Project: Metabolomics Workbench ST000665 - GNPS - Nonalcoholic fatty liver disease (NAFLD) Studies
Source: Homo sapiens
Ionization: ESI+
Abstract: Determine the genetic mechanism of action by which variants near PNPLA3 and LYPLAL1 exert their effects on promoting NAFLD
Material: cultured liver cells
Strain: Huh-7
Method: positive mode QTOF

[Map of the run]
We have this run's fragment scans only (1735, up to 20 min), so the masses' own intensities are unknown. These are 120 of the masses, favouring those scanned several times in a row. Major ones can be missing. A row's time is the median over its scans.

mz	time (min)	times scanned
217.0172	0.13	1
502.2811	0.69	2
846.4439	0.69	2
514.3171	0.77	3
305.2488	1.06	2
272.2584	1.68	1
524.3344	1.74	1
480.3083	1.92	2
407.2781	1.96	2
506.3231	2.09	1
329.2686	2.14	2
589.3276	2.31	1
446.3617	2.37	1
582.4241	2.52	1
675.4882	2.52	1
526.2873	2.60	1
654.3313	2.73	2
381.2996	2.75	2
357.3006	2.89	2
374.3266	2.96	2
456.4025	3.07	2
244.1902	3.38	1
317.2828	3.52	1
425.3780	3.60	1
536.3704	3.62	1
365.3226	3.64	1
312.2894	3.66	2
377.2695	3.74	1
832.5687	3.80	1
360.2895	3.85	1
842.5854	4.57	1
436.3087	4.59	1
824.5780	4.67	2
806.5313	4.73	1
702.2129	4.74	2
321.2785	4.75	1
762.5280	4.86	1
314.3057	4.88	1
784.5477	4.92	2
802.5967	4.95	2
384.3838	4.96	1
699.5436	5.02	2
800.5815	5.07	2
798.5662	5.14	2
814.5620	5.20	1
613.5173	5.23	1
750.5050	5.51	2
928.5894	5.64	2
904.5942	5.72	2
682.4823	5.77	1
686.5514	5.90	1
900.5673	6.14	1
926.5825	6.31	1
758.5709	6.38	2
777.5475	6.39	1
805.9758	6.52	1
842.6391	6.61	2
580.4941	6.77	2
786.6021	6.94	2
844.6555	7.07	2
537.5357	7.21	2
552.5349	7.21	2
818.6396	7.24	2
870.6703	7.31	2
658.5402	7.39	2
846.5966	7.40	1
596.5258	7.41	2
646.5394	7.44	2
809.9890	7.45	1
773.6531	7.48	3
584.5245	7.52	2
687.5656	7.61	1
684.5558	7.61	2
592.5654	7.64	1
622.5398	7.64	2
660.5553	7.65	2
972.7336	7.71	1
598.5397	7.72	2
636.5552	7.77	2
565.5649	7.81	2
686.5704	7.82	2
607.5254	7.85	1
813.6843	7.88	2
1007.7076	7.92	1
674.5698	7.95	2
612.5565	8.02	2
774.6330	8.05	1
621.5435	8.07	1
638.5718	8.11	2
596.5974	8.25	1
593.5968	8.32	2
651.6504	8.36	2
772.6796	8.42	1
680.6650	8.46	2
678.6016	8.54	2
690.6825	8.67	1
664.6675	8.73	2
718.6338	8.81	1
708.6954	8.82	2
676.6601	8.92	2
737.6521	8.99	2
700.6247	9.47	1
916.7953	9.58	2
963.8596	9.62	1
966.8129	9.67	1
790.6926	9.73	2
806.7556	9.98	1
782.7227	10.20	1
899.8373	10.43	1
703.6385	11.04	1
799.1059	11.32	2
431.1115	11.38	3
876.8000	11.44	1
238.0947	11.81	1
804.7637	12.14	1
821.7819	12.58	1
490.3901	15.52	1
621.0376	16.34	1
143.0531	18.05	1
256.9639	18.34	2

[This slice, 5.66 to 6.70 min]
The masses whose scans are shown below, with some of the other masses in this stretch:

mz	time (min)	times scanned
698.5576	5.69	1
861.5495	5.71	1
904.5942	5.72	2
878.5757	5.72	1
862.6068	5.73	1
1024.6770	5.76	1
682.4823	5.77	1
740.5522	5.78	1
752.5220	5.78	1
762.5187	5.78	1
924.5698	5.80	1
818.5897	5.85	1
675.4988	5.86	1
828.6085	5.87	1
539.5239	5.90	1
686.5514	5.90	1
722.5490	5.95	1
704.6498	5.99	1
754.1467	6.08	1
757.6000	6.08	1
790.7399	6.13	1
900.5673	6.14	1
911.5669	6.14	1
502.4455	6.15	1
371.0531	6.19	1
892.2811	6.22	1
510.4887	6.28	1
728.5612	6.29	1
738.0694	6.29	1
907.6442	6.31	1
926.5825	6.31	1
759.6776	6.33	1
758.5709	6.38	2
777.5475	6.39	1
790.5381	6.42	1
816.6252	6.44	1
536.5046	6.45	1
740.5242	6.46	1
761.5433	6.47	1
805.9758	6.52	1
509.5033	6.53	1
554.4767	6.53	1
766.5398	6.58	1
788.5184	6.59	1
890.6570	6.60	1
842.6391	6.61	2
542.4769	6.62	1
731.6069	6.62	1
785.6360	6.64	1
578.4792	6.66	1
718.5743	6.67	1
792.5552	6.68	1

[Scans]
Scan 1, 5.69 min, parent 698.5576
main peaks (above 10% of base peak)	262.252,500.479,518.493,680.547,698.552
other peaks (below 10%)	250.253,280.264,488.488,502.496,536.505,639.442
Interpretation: A weak lead: HexCer 34:2;O2, C40H75NO8, [M+H]+. (p = 0.52).
Fragment ions: 250.253 = C17H32N+; 262.252 = C18H32N+; 280.264 = C18H34NO+; 502.496 = C34H64NO+; 518.493 = C34H64NO2+; 536.505 = C34H66NO3+; 680.547 = C40H74NO7+ (loss of H2O); 698.552 = precursor

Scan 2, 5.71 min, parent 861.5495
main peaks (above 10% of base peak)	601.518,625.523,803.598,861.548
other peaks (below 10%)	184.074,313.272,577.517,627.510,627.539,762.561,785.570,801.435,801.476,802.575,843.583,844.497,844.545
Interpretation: Ion C45H82O13P+, likely [M+H]+ of C45H81O13P; structure open. (p = 0.83). Likely class: Glycerophospholipids.
Fragment ions: 313.272 = C19H37O3+; 601.518 = C39H69O4+; 625.523 = C41H69O4+; 627.539 = C41H71O4+; 861.548 = precursor

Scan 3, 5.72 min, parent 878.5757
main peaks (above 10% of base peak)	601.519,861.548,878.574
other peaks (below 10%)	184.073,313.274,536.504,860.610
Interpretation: Elutes with scan 2, and together they fit one molecule, C45H81O13P, as [M+H]+ there and [M+NH4]+ here. Level 3: PI 36:3 | C45H81O13P | [M+NH4]+. Only the total of carbons and double bonds is known.
Fragment ions: 313.274 = C19H37O3+; 601.519 = C39H69O4+; 861.548 = C45H82O13P+ (loss of NH3); 878.574 = precursor

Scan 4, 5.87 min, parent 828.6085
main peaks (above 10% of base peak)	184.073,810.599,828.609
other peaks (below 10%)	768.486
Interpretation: Likely the lipid PC 38:3;O (C46H86NO9P, [M+H]+). (p = 0.72).
Fragment ions: 184.073 = C5H15NO4P+; 810.599 = C46H85NO8P+ (loss of H2O); 828.609 = precursor

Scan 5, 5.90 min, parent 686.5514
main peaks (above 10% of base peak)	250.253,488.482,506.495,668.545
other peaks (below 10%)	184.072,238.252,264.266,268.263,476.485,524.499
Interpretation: A weak lead: HexCer 33:1;O2, C39H75NO8, [M+H]+. (p = 0.57).
Fragment ions: 250.253 = C17H32N+; 488.482 = C33H62NO+; 506.495 = C33H64NO2+; 668.545 = C39H74NO7+ (loss of H2O)

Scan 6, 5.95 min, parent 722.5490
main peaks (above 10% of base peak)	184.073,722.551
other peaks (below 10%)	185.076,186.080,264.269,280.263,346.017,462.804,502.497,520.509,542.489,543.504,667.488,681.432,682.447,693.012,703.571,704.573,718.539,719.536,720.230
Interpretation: Ion formula probably C40H78NNaO6P+. Another ion of the same compound would help confirm this. (p = 0.72).
Fragment ions: 264.269 = C18H34N+; 542.489 = C34H65NNaO2+; 722.551 = precursor

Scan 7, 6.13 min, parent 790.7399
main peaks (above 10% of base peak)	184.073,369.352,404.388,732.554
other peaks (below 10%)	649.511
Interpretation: Ion formula probably C54H96NO2+. Much of the strong signal is not assigned to this ion.

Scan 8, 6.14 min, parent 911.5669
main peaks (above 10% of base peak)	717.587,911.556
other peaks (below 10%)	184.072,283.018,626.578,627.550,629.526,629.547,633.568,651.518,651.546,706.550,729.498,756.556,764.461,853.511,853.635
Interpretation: A weak lead: PI 38:3, C47H85O13P, [M+Na]+. Another ion of the same compound would help confirm this. (p = 0.54).
Fragment ions: 283.018 = C6H13NaO9P+; 633.568 = C37H77O7+; 717.587 = C41H81O9+; 911.556 = precursor

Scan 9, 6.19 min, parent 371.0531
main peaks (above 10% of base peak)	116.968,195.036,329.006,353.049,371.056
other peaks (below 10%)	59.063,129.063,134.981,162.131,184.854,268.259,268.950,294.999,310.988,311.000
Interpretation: Likely metal adduct ion. (p = 0.78)

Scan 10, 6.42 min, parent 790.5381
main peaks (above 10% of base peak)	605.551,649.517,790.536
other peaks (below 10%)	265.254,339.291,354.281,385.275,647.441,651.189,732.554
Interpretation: PE 40:7, C45H76NO8P, [M+H]+; phosphatidylethanolamine by its class-specific fragments. Sum composition; the individual chains are not resolved.
Fragment ions: 605.551 = C39H73O4+; 790.536 = precursor

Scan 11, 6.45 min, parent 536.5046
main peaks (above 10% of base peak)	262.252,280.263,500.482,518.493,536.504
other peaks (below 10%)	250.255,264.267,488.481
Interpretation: Ion C34H66NO3+, likely [M+H]+ of C34H65NO3; structure open. (p = 1.00). Likely class: Sphingolipids.
Fragment ions: 262.252 = C18H32N+; 280.263 = C18H34NO+; 500.482 = C34H62NO+ (loss of 2 H2O); 518.493 = C34H64NO2+ (loss of H2O); 536.504 = precursor

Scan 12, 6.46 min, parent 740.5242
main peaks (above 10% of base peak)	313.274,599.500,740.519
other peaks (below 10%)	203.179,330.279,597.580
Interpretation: [M+H]+ of PE 36:4, C41H74NO8P (rule-based lipid annotation).
Fragment ions: 313.274 = C19H37O3+; 740.519 = precursor

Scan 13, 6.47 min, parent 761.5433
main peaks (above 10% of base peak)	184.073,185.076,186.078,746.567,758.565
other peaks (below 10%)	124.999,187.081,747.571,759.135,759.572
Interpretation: Ion formula probably C40H78N2O9P+. (p = 0.79).
Fragment ions: 184.073 = C5H15NO4P+

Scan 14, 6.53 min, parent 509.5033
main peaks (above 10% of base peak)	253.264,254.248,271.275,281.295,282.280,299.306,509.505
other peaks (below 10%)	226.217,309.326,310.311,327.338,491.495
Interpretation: Ion C32H65N2O2+, likely [M+H]+ of C32H64N2O2; structure open. (p = 0.94). Likely class: Fatty Acyls.
Possible structures for C32H64N2O2 [M+H]+ (probability): 0.50 N-[2-(tetradecanoylamino)ethyl]hexadecanamide, CCCCCCCCCCCCCCCC(=O)NCCNC(=O)CCCCCCCCCCCCC; 0.50 something else
Fragment ions: 226.217 = C14H28NO+; 253.264 = C16H33N2+; 254.248 = C16H32NO+; 271.275 = C16H35N2O+; 281.295 = C18H37N2+; 282.280 = C18H36NO+; 299.306 = C18H39N2O+; 310.311 = C20H40NO+; 491.495 = C32H63N2O+ (loss of H2O); 509.505 = precursor

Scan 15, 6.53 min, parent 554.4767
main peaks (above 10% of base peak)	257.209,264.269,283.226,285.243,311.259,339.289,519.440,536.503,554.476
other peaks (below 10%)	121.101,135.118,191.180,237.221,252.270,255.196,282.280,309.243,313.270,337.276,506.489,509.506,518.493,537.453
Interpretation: The fragments point to diacylglycerol: DG 14:1_16:1, C33H60O5, [M+NH4]+.
Fragment ions: 255.196 = C15H27O3+; 264.269 = C18H34N+; 282.280 = C18H36NO+; 283.226 = C17H31O3+; 285.243 = C17H33O3+; 309.243 = C19H33O3+; 311.259 = C19H35O3+; 337.276 = C21H37O3+; 339.289 = C21H39O3+; 519.440 = C33H59O4+ (loss of H2O + NH3); 537.453 = C33H61O5+ (loss of NH3); 554.476 = precursor

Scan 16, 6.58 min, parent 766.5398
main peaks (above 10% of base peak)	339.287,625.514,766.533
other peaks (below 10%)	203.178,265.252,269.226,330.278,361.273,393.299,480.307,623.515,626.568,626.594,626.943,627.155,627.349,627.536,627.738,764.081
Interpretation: The ion is C43H77NO8P+. (p = 1.00). Likely class: Glycerophospholipids.
Fragment ions: 330.278 = C22H36NO+; 623.515 = C38H72O4P+; 627.536 = C41H71O4+; 766.533 = precursor

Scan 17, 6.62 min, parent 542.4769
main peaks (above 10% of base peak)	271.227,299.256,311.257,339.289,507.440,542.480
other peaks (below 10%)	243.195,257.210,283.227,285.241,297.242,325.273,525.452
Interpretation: Lipid: DG 29:1 (C32H60O5, [M+NH4]+).
Fragment ions: 243.195 = C14H27O3+; 257.210 = C15H29O3+; 271.227 = C16H31O3+; 283.227 = C17H31O3+; 285.241 = C17H33O3+; 297.242 = C18H33O3+; 311.257 = C19H35O3+; 325.273 = C20H37O3+; 339.289 = C21H39O3+; 507.440 = C32H59O4+ (loss of H2O + NH3); 525.452 = C32H61O5+ (loss of NH3); 542.480 = precursor

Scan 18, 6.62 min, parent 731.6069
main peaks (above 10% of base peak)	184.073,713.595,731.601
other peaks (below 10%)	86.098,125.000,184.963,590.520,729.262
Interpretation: [M+H]+ of SM 36:1;O2, C41H83N2O6P (rule-based lipid annotation).
Fragment ions: 125.000 = C2H6O4P+; 184.073 = C5H15NO4P+; 713.595 = C41H82N2O5P+ (loss of H2O); 731.601 = precursor

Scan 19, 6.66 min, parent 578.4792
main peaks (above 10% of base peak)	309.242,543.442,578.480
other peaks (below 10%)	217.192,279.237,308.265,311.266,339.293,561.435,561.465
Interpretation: The fragments point to diacylglycerol: DG 16:2_16:2, C35H60O5, [M+NH4]+.
Fragment ions: 309.242 = C19H33O3+; 543.442 = C35H59O4+ (loss of H2O + NH3); 578.480 = precursor

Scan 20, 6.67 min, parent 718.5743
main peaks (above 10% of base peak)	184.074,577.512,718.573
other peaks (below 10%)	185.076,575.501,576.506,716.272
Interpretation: ether phosphatidylcholine; PC O-32:1; C40H80NO7P; [M+H]+.
Fragment ions: 184.074 = C5H15NO4P+; 718.573 = precursor

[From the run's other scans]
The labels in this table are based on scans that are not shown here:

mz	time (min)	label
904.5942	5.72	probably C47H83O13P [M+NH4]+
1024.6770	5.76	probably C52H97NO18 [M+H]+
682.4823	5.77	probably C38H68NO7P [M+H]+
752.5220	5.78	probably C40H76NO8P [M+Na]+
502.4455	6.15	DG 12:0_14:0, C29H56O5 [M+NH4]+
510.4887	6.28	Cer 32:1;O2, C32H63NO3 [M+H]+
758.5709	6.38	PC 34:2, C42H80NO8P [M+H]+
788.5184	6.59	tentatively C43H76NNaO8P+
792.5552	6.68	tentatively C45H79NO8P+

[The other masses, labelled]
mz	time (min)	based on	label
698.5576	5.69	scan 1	tentatively HexCer 34:2;O2, C40H75NO8 [M+H]+
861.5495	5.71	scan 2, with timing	probably [M+H]+ of the molecule that gives 878.5757 (PI 36:3)
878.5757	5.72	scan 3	PI 36:3, C45H81O13P [M+NH4]+
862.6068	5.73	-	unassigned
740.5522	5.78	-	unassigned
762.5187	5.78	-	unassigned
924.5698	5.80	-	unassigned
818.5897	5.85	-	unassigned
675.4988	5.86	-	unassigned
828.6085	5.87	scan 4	likely PC 38:3;O, C46H86NO9P [M+H]+
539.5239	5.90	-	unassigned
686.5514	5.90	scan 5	tentatively HexCer 33:1;O2, C39H75NO8 [M+H]+
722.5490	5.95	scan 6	tentatively C40H78NNaO6P+
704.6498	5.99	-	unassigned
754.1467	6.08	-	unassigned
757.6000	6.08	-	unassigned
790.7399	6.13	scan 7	tentatively C54H96NO2+ (the spectrum may be mixed)
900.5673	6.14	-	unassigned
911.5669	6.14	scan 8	tentatively PI 38:3, C47H85O13P [M+Na]+
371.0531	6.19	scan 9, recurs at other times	probably a metal adduct ion (perhaps background, or a peak's tail)
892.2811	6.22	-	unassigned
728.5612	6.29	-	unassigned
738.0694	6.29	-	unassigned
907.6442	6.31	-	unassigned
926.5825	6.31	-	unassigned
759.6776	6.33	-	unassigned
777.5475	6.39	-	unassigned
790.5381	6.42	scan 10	PE 40:7, C45H76NO8P [M+H]+
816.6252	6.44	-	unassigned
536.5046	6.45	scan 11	probably C34H65NO3 [M+H]+
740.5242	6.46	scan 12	PE 36:4, C41H74NO8P [M+H]+
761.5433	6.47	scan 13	tentatively C40H78N2O9P+
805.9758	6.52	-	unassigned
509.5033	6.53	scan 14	probably C32H64N2O2 [M+H]+
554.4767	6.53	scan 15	DG 14:1_16:1, C33H60O5 [M+NH4]+
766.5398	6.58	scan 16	C43H77NO8P+
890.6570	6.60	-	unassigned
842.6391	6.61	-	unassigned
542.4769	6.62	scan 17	DG 29:1, C32H60O5 [M+NH4]+
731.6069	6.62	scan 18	SM 36:1;O2, C41H83N2O6P [M+H]+
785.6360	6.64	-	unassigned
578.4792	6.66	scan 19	DG 16:2_16:2, C35H60O5 [M+NH4]+
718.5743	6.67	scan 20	PC O-32:1, C40H80NO7P [M+H]+

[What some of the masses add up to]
- At 5.72 min, 2 masses probably come from one molecule, PI 36:3 (C45H81O13P): 878.5757 [M+NH4]+ and 861.5495 [M+H]+.